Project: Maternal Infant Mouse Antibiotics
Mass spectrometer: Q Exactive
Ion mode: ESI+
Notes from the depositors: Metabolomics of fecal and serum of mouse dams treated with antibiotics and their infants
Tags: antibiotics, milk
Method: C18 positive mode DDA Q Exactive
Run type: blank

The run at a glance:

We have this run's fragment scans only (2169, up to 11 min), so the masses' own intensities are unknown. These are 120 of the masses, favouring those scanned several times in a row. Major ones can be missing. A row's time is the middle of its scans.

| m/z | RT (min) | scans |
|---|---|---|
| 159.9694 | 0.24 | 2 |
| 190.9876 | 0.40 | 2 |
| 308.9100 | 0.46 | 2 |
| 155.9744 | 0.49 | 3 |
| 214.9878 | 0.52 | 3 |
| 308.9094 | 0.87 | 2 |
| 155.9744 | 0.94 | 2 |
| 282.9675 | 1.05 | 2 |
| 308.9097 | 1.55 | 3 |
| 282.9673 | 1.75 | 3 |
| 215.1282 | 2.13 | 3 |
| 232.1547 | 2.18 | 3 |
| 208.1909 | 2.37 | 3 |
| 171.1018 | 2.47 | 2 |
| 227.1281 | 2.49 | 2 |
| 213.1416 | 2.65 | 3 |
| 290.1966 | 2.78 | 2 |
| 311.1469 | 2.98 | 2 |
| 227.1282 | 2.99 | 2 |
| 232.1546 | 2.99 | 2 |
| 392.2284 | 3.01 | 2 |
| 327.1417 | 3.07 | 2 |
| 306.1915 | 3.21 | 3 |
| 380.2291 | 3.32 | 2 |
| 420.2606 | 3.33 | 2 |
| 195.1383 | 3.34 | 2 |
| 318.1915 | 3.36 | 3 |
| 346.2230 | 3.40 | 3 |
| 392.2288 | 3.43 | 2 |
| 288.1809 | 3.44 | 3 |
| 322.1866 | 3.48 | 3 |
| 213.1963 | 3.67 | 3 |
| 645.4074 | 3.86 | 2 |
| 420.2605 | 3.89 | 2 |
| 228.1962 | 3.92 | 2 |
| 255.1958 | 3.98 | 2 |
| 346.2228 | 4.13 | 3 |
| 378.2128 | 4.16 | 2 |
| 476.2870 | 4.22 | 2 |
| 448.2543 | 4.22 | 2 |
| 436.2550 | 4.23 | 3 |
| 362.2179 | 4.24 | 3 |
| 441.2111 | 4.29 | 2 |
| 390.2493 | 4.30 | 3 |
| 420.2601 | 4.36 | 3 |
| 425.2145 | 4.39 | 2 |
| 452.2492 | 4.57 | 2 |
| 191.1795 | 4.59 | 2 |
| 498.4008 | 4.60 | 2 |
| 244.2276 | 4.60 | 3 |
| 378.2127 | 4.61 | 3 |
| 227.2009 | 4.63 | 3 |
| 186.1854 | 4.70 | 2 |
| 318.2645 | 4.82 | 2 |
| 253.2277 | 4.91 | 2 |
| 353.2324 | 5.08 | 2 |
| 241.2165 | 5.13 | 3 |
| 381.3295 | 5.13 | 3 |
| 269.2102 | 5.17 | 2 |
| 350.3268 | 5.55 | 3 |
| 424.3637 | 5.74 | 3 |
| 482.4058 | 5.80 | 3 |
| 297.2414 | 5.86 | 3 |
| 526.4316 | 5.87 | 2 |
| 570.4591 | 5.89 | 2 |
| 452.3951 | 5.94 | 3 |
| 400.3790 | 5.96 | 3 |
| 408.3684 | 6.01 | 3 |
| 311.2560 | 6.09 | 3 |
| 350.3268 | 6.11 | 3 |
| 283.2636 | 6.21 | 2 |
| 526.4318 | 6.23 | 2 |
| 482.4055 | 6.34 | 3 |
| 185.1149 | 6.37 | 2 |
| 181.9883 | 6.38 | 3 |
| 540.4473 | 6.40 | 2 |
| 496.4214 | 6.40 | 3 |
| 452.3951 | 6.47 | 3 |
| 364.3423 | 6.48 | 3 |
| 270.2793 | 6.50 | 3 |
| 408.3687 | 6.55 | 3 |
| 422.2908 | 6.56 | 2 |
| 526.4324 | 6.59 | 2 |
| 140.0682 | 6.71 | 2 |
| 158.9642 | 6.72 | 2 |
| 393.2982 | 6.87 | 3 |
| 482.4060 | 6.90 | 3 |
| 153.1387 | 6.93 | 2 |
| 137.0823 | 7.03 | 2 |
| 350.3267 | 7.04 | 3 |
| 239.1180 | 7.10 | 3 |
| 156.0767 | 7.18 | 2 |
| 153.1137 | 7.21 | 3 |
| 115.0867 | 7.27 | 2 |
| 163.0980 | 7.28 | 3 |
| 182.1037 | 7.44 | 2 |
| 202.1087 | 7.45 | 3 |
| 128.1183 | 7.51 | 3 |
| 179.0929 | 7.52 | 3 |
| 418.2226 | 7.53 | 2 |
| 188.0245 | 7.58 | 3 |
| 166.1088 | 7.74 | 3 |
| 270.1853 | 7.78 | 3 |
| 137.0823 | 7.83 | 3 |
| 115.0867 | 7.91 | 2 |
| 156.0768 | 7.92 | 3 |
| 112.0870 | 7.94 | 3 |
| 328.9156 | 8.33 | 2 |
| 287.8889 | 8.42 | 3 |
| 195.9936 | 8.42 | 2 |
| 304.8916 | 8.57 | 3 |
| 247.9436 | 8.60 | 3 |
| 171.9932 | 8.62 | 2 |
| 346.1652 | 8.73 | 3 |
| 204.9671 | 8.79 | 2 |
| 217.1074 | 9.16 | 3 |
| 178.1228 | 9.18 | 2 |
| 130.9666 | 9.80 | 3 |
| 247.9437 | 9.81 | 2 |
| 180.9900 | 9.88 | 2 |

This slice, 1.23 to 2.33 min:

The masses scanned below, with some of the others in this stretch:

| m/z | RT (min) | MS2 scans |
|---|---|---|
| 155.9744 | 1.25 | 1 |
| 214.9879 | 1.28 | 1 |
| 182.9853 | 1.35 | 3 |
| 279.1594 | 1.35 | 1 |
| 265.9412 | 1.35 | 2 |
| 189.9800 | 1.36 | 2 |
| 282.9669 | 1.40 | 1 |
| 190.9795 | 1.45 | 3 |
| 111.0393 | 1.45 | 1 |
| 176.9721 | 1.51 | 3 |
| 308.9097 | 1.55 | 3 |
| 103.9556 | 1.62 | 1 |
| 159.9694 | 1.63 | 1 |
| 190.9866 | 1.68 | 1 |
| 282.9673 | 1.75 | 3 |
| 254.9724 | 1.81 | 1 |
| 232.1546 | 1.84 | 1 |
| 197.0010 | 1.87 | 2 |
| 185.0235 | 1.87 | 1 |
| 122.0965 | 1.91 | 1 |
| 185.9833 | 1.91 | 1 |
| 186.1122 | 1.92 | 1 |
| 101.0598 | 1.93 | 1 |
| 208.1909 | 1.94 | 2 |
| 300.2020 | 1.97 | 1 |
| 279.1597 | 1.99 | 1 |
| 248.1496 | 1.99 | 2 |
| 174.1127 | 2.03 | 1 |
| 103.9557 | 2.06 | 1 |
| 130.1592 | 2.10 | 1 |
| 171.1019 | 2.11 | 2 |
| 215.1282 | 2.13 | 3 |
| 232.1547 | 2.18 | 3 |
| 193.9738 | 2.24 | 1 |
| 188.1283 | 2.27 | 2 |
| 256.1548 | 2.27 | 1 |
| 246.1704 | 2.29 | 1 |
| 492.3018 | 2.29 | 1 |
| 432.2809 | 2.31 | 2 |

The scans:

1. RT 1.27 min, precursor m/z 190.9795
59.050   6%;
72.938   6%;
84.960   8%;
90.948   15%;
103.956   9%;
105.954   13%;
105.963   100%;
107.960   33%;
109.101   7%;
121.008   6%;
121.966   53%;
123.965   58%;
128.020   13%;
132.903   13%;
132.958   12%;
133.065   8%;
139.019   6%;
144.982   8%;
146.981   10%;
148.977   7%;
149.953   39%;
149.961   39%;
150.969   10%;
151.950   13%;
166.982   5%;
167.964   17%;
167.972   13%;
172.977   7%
Likely inorganic or metal-containing ion.

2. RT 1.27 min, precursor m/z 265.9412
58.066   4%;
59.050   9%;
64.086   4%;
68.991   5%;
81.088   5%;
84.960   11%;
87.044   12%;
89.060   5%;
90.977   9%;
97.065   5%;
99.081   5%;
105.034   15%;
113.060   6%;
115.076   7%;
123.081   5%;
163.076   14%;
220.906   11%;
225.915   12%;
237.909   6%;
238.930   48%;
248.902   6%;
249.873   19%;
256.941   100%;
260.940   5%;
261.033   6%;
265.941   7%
Precursor loses HCN to 238.930. Fragments with one fitting formula: 59.050 C3H7O+.

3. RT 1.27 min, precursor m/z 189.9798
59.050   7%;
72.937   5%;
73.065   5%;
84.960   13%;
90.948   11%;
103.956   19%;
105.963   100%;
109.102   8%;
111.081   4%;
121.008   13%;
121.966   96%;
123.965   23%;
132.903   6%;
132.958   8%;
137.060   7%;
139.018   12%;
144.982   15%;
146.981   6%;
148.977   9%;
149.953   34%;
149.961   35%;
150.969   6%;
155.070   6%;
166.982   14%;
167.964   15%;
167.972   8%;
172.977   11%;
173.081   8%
Likely inorganic or metal-containing ion.

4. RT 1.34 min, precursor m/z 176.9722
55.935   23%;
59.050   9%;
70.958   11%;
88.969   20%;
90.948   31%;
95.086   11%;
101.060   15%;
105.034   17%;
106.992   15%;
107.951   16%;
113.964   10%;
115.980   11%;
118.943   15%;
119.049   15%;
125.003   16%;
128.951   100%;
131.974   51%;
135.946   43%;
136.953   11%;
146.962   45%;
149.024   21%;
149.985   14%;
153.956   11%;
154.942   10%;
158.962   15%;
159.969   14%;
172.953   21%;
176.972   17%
Likely inorganic or metal-containing ion.

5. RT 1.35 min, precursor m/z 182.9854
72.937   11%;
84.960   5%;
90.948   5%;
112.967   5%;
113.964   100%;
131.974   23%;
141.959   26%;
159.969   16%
Likely inorganic or metal-containing ion.

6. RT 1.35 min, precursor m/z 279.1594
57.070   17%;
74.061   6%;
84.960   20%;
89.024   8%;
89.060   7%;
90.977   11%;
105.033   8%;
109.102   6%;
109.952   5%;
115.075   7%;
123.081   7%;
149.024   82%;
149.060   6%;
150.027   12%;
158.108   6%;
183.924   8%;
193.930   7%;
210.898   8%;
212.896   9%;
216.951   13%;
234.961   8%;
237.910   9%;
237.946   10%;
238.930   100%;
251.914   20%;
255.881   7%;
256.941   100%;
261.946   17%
Ion C16H23O4+, likely [M+H]+ of C16H22O4; structure open. Much of the strong signal is not assigned to this ion.

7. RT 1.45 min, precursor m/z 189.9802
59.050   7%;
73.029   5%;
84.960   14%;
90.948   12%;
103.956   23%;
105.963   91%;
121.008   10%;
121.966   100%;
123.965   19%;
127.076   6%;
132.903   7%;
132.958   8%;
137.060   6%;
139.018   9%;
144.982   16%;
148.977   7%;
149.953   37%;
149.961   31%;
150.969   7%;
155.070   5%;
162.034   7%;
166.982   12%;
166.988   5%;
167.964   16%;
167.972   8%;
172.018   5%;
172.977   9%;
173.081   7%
Likely inorganic or metal-containing ion.

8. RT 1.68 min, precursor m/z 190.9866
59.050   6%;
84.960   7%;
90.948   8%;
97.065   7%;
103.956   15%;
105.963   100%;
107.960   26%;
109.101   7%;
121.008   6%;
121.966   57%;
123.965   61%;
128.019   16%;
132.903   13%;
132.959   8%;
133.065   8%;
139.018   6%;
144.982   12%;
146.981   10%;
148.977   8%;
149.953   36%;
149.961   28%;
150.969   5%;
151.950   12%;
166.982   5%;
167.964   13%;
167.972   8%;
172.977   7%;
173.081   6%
Likely inorganic or metal-containing ion.

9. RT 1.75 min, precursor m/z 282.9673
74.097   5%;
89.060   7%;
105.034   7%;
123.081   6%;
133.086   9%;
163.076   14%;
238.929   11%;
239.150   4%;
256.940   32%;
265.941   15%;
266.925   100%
Precursor loses NH3 to 265.941.

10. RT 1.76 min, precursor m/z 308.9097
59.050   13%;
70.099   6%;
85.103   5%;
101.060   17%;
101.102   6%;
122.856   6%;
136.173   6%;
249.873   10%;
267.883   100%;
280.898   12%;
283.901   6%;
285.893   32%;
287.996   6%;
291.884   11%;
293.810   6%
Precursor loses NH3 to 291.884. Fragments with one fitting formula: 101.060 C5H9O2+, 59.050 C3H7O+.

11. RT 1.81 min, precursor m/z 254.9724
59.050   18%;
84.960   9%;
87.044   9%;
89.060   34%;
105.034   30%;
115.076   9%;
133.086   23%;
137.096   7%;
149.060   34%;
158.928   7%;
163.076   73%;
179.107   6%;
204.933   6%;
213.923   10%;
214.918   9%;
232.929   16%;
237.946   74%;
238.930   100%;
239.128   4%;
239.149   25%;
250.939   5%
Precursor loses NH3 to 237.946.

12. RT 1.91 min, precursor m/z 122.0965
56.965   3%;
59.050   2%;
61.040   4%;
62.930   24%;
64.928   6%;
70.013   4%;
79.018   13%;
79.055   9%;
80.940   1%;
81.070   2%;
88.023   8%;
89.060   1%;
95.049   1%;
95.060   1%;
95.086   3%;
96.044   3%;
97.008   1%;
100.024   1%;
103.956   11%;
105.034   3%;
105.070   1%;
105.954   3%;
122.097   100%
Best ion formula, uncertain: C8H12N+. The call may need more than this one scan.

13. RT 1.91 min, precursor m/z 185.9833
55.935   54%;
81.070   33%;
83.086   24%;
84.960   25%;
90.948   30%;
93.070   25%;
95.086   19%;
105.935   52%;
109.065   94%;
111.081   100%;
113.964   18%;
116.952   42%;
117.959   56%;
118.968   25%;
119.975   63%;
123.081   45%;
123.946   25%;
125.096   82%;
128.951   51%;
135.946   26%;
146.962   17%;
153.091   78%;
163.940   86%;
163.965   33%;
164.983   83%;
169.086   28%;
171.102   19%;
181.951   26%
No annotation.

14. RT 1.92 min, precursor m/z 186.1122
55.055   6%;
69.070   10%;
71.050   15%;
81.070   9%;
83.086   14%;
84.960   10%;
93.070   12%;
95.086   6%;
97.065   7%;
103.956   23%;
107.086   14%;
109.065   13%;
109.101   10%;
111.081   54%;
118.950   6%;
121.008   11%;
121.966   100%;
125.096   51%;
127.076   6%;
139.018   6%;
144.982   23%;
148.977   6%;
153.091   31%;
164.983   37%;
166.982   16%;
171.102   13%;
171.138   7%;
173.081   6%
Best ion formula, uncertain: C9H16NO3+. A better scan would help confirm this.

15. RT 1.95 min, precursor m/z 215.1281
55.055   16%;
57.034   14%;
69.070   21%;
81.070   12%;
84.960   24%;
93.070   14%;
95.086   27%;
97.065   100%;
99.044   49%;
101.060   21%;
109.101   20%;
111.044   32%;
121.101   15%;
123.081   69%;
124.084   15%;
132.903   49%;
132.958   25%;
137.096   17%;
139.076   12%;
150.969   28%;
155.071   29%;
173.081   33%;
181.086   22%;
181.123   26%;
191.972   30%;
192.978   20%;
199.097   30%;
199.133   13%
Best ion formula, uncertain: C11H19O4+.
Peaks:
- 199.097 = C10H15O4+ (CH4 lost)
- 181.086 = C10H13O3+
- 173.081 = C8H13O4+ (C3H6 lost)
- 155.071 = C8H11O3+ (C3H8O lost)
- 139.076 = C8H11O2+ (C3H8O2 lost)
- 137.096 = C9H13O+ (C2H6O3 lost)
- 121.101 = C9H13+ (C2H6O4 lost)
- 111.044 = C6H7O2+
- 109.101 = C8H13+
- 101.060 = C5H9O2+
- 99.044 = C5H7O2+
- 97.065 = C6H9O+
- 95.086 = C7H11+
- 93.070 = C7H9+
- 81.070 = C6H9+
- 69.070 = C5H9+
- 57.034 = C3H5O+
- 55.055 = C4H7+

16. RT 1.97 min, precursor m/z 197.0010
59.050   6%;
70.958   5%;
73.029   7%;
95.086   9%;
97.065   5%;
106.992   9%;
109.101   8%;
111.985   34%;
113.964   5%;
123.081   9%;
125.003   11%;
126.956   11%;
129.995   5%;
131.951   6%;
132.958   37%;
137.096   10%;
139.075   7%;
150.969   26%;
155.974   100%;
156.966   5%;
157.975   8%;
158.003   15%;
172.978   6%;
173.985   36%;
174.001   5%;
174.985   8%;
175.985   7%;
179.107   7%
No annotation.

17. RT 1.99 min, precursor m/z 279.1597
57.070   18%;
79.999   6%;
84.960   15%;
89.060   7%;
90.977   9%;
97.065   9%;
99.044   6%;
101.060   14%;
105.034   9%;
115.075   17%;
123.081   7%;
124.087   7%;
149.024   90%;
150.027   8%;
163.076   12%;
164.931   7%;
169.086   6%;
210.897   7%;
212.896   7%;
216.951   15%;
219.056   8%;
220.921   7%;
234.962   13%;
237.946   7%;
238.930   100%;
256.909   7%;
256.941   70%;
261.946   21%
Ion C16H23O4+, likely [M+H]+ of C16H22O4; structure open. Much of the strong signal is not assigned to this ion.

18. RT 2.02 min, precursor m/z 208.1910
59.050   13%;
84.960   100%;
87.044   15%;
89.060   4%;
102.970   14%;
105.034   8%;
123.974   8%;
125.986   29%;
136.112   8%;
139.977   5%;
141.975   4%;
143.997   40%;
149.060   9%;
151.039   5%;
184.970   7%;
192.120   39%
Best ion formula, uncertain: C10H26NO3+. The call may need more than this one scan. Much of the strong signal is not assigned to this ion.

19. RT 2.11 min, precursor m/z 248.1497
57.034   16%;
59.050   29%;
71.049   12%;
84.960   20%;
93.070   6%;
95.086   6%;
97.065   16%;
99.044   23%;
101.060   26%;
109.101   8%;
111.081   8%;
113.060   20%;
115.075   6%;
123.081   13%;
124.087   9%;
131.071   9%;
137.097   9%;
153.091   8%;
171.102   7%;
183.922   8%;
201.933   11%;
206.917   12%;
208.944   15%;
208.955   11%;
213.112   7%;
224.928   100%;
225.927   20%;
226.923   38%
Ion C11H22NO5+, likely [M+NH4]+ of C11H18O5; structure open. Much of the strong signal is not assigned to this ion.

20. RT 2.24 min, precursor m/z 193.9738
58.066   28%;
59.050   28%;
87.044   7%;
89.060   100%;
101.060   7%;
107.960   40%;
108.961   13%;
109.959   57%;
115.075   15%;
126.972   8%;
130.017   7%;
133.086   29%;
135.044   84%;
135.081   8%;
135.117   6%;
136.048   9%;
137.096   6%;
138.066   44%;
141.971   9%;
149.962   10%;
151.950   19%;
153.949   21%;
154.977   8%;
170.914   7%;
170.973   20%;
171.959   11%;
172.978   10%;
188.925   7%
Unknown.

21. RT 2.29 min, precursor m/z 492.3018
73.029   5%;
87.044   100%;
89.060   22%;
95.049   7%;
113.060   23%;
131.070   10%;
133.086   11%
Tentatively OCCOCCOCCOCCOCCOOCCOCCOCCOCCOCCO or a related isomer (C20H42O12, [M+NH4]+). Likely class: Organooxygen compounds.
Peaks:
- 133.086 = C6H13O3+
- 131.070 = C6H11O3+
- 113.060 = C6H9O2+
- 95.049 = C6H7O+
- 89.060 = C4H9O2+
- 87.044 = C4H7O2+
- 73.029 = C3H5O2+
Ranked candidates for C20H42O12 [M+NH4]+:
- OCCOCCOCCOCCOCCOOCCOCCOCCOCCOCCO (0.20)
- none of these (0.80)

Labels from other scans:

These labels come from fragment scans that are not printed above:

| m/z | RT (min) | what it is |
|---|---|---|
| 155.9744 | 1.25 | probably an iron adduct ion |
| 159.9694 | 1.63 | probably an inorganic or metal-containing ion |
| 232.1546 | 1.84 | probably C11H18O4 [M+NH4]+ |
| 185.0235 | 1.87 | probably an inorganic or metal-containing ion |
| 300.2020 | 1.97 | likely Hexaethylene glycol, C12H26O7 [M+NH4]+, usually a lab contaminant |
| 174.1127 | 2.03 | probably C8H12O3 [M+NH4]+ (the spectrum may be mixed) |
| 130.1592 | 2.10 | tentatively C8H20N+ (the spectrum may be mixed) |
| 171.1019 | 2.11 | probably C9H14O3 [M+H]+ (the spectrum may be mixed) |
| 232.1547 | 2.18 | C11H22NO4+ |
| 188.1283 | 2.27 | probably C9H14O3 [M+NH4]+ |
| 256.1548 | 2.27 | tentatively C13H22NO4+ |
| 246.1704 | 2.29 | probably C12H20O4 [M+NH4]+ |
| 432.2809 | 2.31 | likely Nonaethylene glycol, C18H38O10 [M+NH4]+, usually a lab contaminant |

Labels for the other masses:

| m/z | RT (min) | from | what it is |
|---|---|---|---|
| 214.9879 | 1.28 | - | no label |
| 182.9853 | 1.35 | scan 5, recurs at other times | probably an inorganic or metal-containing ion (perhaps background, or a peak's tail) |
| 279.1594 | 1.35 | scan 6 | probably C16H22O4 [M+H]+ (the spectrum may be mixed) |
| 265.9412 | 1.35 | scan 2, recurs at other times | no label (perhaps background, or a peak's tail) |
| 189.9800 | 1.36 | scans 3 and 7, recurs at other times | probably an inorganic or metal-containing ion (perhaps background, or a peak's tail) |
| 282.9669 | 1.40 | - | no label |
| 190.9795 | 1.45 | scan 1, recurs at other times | probably an inorganic or metal-containing ion (perhaps background, or a peak's tail) |
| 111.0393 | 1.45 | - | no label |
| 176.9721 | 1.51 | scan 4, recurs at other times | probably an inorganic or metal-containing ion (perhaps background, or a peak's tail) |
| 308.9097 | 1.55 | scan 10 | no label |
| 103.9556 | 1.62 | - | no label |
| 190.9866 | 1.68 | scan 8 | probably an inorganic or metal-containing ion |
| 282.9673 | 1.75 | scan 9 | no label |
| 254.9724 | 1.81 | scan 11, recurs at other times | no label (perhaps background, or a peak's tail) |
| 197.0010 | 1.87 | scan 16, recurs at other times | no label (perhaps background, or a peak's tail) |
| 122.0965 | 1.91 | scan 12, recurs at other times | tentatively C8H12N+ (perhaps background, or a peak's tail) |
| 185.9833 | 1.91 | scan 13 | no label |
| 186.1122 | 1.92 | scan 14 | tentatively C9H16NO3+ |
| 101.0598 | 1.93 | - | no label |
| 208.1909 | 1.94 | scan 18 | tentatively C10H26NO3+ (the spectrum may be mixed) |
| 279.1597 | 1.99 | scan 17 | probably C16H22O4 [M+H]+ (the spectrum may be mixed) |
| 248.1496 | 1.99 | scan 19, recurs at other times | probably C11H18O5 [M+NH4]+ (the spectrum may be mixed) (perhaps background, or a peak's tail) |
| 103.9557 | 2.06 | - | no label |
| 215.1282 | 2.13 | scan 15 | tentatively C11H19O4+ |
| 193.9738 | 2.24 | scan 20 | no label |
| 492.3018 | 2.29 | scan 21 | tentatively OCCOCCOCCOCCOCCOOCCOCCOCCOCCOCCO or an isomer, C20H42O12 [M+NH4]+, usually a lab contaminant |